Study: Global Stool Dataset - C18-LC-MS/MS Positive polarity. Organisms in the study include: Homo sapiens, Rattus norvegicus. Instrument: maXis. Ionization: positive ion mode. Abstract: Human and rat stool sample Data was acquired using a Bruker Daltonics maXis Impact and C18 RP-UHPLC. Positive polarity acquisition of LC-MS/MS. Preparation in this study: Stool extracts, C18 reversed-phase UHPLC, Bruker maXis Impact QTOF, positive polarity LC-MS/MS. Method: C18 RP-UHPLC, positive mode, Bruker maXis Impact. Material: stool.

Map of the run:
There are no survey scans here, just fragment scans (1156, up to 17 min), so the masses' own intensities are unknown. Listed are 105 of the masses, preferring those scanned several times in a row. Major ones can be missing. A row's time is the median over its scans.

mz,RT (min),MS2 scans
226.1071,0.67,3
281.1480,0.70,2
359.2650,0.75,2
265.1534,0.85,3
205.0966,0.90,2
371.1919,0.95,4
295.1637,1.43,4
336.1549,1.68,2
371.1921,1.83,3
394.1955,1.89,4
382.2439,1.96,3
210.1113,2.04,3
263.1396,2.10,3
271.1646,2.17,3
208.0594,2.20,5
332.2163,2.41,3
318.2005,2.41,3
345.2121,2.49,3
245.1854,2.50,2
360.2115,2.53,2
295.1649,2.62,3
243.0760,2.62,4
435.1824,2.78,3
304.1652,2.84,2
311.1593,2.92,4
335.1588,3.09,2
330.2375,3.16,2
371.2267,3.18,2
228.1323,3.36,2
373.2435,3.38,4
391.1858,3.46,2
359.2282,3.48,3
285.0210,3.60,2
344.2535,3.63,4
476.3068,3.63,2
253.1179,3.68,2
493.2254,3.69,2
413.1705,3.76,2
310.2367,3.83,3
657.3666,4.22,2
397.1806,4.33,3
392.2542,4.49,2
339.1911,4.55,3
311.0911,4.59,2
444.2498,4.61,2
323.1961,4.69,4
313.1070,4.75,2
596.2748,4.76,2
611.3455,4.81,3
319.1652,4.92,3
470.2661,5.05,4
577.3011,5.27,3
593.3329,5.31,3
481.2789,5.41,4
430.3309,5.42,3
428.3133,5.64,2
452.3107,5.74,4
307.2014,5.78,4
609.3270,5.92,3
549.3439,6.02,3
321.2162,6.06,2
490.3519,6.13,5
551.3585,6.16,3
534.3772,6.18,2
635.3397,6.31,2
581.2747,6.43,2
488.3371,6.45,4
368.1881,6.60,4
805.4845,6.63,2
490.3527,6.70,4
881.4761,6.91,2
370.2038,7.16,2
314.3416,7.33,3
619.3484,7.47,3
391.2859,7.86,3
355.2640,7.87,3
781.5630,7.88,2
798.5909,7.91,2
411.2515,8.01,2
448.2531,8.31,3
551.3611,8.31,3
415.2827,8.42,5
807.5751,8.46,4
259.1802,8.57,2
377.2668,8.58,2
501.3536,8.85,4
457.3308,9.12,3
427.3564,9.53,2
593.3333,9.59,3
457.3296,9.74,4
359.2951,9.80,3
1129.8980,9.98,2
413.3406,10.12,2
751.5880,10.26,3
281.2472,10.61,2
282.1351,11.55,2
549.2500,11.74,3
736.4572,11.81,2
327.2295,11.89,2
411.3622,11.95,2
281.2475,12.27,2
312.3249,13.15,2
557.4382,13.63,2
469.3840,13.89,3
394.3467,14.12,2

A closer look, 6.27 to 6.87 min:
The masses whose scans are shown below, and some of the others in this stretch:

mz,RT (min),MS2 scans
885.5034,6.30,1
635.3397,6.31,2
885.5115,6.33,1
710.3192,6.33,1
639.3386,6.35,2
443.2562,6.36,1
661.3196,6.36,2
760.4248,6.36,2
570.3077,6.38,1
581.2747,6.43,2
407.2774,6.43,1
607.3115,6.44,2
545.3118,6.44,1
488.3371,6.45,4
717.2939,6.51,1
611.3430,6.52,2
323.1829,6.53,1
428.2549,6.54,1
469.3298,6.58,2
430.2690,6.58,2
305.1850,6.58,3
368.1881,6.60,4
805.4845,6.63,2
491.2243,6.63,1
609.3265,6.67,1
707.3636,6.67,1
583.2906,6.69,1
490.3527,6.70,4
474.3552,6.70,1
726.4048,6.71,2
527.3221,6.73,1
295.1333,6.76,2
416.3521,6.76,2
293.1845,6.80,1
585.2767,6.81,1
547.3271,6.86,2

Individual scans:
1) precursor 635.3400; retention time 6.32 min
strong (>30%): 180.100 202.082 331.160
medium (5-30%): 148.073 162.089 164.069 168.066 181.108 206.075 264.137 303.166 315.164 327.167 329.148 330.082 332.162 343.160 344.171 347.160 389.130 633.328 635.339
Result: Best ion formula, uncertain: C33H48N4NaO7+. Estimated probability 0.72.
Assigned peaks: 148.073 = C7H11NNaO+; 168.066 = C8H10NO3+; 330.082 = C17H13N3NaO3+; 389.130 = C17H22N2NaO7+; 635.339 = precursor

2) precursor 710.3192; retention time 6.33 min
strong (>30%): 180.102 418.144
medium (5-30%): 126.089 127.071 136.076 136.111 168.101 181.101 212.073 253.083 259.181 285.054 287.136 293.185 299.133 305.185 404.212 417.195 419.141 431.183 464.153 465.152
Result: Low-mass fragments fit 136.111 C9H14N+, 136.076 C8H10NO+. No formula scored well. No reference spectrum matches.

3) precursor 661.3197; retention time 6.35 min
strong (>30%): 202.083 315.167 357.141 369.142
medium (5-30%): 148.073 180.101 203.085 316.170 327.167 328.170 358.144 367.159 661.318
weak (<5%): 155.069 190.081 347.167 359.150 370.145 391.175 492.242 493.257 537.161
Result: Best ion formula, uncertain: C34H46N4NaO8+. Estimated probability 0.70.
Assigned peaks: 148.073 = C7H11NNaO+; 155.069 = C8H11O3+; 180.101 = C10H14NO2+; 661.318 = precursor

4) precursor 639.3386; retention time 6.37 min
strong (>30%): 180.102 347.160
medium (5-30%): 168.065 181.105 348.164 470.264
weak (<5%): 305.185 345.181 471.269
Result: Likely formula C34H46N4O8 ([M+H]+, ion C34H47N4O8+). Estimated probability 0.77. Class: Tetrapyrroles and derivatives.
Assigned peaks: 168.065 = C8H10NO3+; 180.102 = C10H14NO2+; 347.160 = C18H23N2O5+; 470.264 = C26H36N3O5+

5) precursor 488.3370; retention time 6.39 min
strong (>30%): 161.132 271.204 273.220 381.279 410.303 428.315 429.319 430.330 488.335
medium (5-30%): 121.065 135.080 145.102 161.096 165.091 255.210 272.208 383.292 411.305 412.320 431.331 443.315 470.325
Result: Composition C29H46NO5+; not identified further. Estimated probability 0.99. Class: Steroids and steroid derivatives.
Assigned peaks: 121.065 = C8H9O+; 135.080 = C9H11O+; 145.102 = C11H13+; 161.096 = C11H13O+; 161.132 = C12H17+; 165.091 = C10H13O2+; 255.210 = C19H27+; 271.204 = C19H27O+; 273.220 = C19H29O+; 381.279 = C26H37O2+; 383.292 = C26H39O2+; 410.303 = C27H40NO2+; 412.320 = C27H42NO2+; 428.315 = C27H42NO3+; 430.330 = C27H44NO3+; 443.315 = C28H43O4+; 470.325 = C29H44NO4+; 488.335 = precursor

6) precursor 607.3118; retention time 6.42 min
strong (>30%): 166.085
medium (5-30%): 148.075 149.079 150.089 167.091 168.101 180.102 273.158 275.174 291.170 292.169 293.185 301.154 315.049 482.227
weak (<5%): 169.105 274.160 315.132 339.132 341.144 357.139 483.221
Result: Best ion formula, uncertain: C33H43N4O7+. Estimated probability 0.88.
Assigned peaks: 148.075 = C9H10NO+; 166.085 = C9H12NO2+; 168.101 = C9H14NO2+; 180.102 = C10H14NO2+; 273.158 = C16H21N2O2+; 275.174 = C16H23N2O2+; 291.170 = C16H23N2O3+; 292.169 = C20H22NO+; 293.185 = C16H25N2O3+; 301.154 = C17H21N2O3+; 483.221 = C25H31N4O6+

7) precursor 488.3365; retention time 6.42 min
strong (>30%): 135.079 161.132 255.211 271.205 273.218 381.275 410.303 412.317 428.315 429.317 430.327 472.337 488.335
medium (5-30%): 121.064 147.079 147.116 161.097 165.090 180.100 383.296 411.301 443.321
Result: Tentatively CC(=O)OC1CCC2(C)C(CCC3C2CCC2(C)C3CC3OC4(OCC(C)CC4=NO)C(C)C32)C1 or a related isomer (C29H45NO5, [M+H]+). Estimated probability 0.51.
Candidates for C29H45NO5 [M+H]+, with the chance of each: CC(=O)OC1CCC2(C)C(CCC3C2CCC2(C)C3CC3OC4(OCC(C)CC4=NO)C(C)C32)C1 16%; CC(=O)OC1CCC2(C)C(CCC3C2CCC2(C)C3CC3OC4(CC(C)CO4)C(=NO)C(C)C32)C1 4%; something else 80%
Assigned peaks: 121.064 = C8H9O+; 135.079 = C9H11O+; 147.079 = C10H11O+; 147.116 = C11H15+; 161.097 = C11H13O+; 161.132 = C12H17+; 165.090 = C10H13O2+; 180.100 = C10H14NO2+; 255.211 = C19H27+; 271.205 = C19H27O+; 273.218 = C19H29O+; 381.275 = C26H37O2+; 383.296 = C26H39O2+; 410.303 = C27H40NO2+; 428.315 = C27H42NO3+; 430.327 = C27H44NO3+; 488.335 = precursor

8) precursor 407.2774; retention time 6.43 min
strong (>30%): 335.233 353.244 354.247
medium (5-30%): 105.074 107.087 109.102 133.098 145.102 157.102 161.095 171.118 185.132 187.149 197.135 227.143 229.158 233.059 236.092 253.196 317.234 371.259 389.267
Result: Likely 3-Dehydrocholic acid, CC(CCC(=O)O)C1CCC2C3C(O)CC4CC(=O)CCC4(C)C3CC(O)C12C or a close isomer (C24H38O5, [M+H]+).

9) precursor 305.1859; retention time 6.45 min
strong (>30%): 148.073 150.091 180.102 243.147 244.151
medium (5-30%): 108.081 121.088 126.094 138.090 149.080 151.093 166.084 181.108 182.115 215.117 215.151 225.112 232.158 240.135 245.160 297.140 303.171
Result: Low-mass fragments fit 108.081 C7H10N+. Ranked ion formulas (unconfirmed): C17H25N2O3+ 0.36. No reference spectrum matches.

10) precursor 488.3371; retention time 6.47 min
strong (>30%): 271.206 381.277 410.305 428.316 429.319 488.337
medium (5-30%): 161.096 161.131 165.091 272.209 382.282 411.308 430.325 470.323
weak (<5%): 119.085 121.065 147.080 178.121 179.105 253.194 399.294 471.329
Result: Likely formula C29H45NO5 ([M+H]+, ion C29H46NO5+). Estimated probability 0.97. Class: Steroids and steroid derivatives.
Assigned peaks: 121.065 = C8H9O+; 161.096 = C11H13O+; 161.131 = C12H17+; 165.091 = C10H13O2+; 271.206 = C19H27O+; 381.277 = C26H37O2+; 410.305 = C27H40NO2+; 428.316 = C27H42NO3+; 470.323 = C29H44NO4+; 488.337 = precursor

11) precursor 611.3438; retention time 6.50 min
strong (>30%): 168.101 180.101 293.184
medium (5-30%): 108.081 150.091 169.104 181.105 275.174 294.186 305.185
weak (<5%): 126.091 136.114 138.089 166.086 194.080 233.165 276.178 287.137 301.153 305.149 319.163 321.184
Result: Best ion formula, uncertain: C33H47N4O7+. Estimated probability 0.85. Class: Tetrapyrroles and derivatives.
Assigned peaks: 108.081 = C7H10N+; 126.091 = C7H12NO+; 150.091 = C9H12NO+; 168.101 = C9H14NO2+; 180.101 = C10H14NO2+; 233.165 = C14H21N2O+; 275.174 = C16H23N2O2+; 293.184 = C16H25N2O3+; 305.149 = C16H21N2O4+; 305.185 = C17H25N2O3+; 319.163 = C17H23N2O4+; 321.184 = C22H25O2+

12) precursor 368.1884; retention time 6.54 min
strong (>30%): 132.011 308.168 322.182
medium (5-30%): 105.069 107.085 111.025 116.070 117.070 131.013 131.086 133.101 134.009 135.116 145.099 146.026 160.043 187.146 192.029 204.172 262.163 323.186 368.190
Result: Likely formula C19H29NO4S ([M+H]+, ion C19H30NO4S+). Estimated probability 0.88.
Assigned peaks: 105.069 = C8H9+; 107.085 = C8H11+; 111.025 = C6H7S+; 116.070 = C5H10NO2+; 117.070 = C9H9+; 131.086 = C10H11+; 132.011 = C4H6NO2S+; 133.101 = C10H13+; 135.116 = C10H15+; 146.026 = C5H8NO2S+; 160.043 = C6H10NO2S+; 187.146 = C14H19+; 192.029 = C9H6NO4+; 262.163 = C16H24NS+; 308.168 = C17H26NO2S+; 322.182 = C18H28NO2S+; 368.190 = precursor

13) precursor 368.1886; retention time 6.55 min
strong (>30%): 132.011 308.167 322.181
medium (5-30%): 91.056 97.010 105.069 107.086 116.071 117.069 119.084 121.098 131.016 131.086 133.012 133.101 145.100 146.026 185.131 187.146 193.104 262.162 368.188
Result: Likely formula C19H29NO4S ([M+H]+, ion C19H30NO4S+). Estimated probability 0.88.
Assigned peaks: 91.056 = C4H11S+; 97.010 = C5H5S+; 105.069 = C8H9+; 107.086 = C8H11+; 116.071 = C5H10NO2+; 117.069 = C9H9+; 119.084 = C9H11+; 131.016 = C5H7O2S+; 131.086 = C10H11+; 132.011 = C4H6NO2S+; 133.101 = C10H13+; 145.100 = C11H13+; 146.026 = C5H8NO2S+; 185.131 = C14H17+; 187.146 = C14H19+; 193.104 = C12H17S+; 262.162 = C16H24NS+; 308.167 = C17H26NO2S+; 322.181 = C18H28NO2S+; 368.188 = precursor

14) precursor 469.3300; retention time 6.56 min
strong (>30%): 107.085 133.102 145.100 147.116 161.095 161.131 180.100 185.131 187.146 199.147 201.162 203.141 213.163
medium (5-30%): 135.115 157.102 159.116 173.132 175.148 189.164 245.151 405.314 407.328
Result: Composition C30H45O4+; not identified further. Estimated probability 1.00. Class: Prenol lipids.
Candidates for C30H46O5 [M+H-H2O]+, with the chance of each: Quillaic acid, CC1(C)CCC2(C(=O)O)C(O)CC3(C)C(=CCC4C5(C)CCC(O)C(C)(C=O)C5CCC43C)C2C1 11%; something else 89%
Assigned peaks: 107.085 = C8H11+; 133.102 = C10H13+; 135.115 = C10H15+; 145.100 = C11H13+; 147.116 = C11H15+; 157.102 = C12H13+; 159.116 = C12H15+; 161.095 = C11H13O+; 161.131 = C12H17+; 173.132 = C13H17+; 175.148 = C13H19+; 185.131 = C14H17+; 187.146 = C14H19+; 189.164 = C14H21+; 199.147 = C15H19+; 201.162 = C15H21+; 213.163 = C16H21+; 405.314 = C29H41O+; 407.328 = C29H43O+

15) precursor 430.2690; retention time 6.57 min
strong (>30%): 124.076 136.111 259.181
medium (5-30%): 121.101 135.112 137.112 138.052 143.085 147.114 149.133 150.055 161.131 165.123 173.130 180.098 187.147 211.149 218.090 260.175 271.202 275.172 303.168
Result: Low-mass fragments fit 149.133 C11H17+, 136.111 C9H14N+, 124.076 C7H10NO+, 121.101 C9H13+. Ranked ion formulas (unconfirmed): C24H36N3O4+ 0.17. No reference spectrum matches.

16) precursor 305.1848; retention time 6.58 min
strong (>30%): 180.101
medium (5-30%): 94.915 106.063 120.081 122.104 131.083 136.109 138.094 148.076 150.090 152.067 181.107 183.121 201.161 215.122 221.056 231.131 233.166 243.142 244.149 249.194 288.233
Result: Low-mass fragments fit 120.081 C8H10N+. Ranked ion formulas (unconfirmed): C17H25N2O3+ 0.13. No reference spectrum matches.

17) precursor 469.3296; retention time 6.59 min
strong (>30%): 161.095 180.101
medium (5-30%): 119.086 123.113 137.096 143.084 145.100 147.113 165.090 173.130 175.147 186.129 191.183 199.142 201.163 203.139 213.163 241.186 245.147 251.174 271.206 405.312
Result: Composition C30H45O4+; not identified further. This scan alone may not settle the call. Some main peaks are unassigned, so the spectrum may be mixed.

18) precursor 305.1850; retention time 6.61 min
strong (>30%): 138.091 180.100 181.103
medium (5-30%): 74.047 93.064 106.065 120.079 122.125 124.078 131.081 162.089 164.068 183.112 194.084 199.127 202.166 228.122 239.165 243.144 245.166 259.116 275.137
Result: Low-mass fragments fit 106.065 C7H8N+. No formula scored well. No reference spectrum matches.

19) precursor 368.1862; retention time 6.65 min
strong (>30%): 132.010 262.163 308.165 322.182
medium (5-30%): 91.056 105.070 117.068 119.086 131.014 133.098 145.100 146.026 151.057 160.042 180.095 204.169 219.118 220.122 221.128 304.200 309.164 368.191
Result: Likely formula C19H29NO4S ([M+H]+, ion C19H30NO4S+). Estimated probability 0.85.
Assigned peaks: 91.056 = C4H11S+; 105.070 = C8H9+; 119.086 = C9H11+; 131.014 = C5H7O2S+; 132.010 = C4H6NO2S+; 145.100 = C11H13+; 146.026 = C5H8NO2S+; 151.057 = C9H11S+; 160.042 = C6H10NO2S+; 219.118 = C17H15+; 262.163 = C16H24NS+; 308.165 = C17H26NO2S+; 322.182 = C18H28NO2S+; 368.191 = precursor

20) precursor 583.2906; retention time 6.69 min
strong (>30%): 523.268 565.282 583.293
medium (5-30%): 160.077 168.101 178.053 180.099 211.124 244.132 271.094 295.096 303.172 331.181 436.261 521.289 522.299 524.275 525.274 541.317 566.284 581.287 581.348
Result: Likely formula C34H38N4O5 ([M+H]+, ion C34H39N4O5+). Estimated probability 0.84. Class: Tetrapyrroles and derivatives.
Candidates for C34H38N4O5 [M+H]+, with the chance of each: C=CC1=C(C)C2=Cc3[nH]c(c(CCC(=O)O)c3C)C=C3NC(=Cc4[nH]c(c(C)c4C=C)CC1N2)C(C)(O)C31CCC(=O)O1 15%; CC=c1c(C)c2[nH]c1=Cc1[nH]c(c(CCC(=O)O)c1C)C=c1[nH]c(c(C)c1CCC(=O)O)=C(O)c1[nH]c(c(=CC)c1C)=C2 (in silico) 3%; something else 82%
Assigned peaks: 168.101 = C9H14NO2+; 244.132 = C15H18NO2+; 331.181 = C22H23N2O+; 521.289 = C33H37N4O2+; 523.268 = C32H35N4O3+; 565.282 = C34H37N4O4+

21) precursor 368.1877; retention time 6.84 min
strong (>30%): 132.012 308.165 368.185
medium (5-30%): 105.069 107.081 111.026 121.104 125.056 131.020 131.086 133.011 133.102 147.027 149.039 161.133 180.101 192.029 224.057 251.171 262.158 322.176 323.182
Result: Likely formula C19H29NO4S ([M+H]+, ion C19H30NO4S+). This scan alone may not settle the call. Estimated probability 0.78.
Assigned peaks: 105.069 = C8H9+; 111.026 = C6H7S+; 131.086 = C10H11+; 132.012 = C4H6NO2S+; 133.011 = C8H5S+; 147.027 = C9H7S+; 180.101 = C10H14NO2+; 192.029 = C9H6NO4+; 262.158 = C19H20N+; 308.165 = C17H26NO2S+; 368.185 = precursor

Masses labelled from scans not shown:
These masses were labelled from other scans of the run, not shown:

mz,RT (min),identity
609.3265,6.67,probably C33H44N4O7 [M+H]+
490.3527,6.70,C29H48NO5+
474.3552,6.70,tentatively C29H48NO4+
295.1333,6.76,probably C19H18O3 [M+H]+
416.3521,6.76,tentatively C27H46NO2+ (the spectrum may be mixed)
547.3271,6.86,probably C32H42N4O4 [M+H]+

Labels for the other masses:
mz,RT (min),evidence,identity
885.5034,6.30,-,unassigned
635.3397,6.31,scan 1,tentatively C33H48N4NaO7+
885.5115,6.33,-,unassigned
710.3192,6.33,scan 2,unassigned
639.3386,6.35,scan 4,probably C34H46N4O8 [M+H]+
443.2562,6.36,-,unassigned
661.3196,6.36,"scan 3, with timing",probably [M+Na]+ of the molecule that gives 639.3386 (C34H46N4O8)
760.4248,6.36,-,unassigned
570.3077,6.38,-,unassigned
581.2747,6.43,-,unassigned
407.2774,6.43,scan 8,"likely 3-Dehydrocholic acid or an isomer, C24H38O5 [M+H]+"
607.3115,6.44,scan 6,tentatively C33H43N4O7+
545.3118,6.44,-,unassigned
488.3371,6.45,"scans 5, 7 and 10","tentatively CC(=O)OC1CCC2(C)C(CCC3C2CCC2(C)C3CC3OC4(OCC(C)CC4=NO)C(C)C32)C1 or an isomer, C29H45NO5 [M+H]+"
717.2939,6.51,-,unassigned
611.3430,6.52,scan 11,tentatively C33H47N4O7+
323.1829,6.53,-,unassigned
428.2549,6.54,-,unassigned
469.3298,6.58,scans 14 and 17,C30H45O4+
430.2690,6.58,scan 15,unassigned
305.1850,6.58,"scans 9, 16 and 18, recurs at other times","unassigned (perhaps background, or a peak's tail)"
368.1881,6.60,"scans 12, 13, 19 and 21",probably C19H29NO4S [M+H]+
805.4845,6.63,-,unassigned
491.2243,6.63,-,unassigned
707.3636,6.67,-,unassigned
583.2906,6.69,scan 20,probably C34H38N4O5 [M+H]+
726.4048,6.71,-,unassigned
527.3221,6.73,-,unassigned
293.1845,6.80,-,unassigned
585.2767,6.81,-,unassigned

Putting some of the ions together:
- At 6.35 min, 2 masses probably come from one molecule, C34H46N4O8: 639.3386 [M+H]+ and 661.3196 [M+Na]+.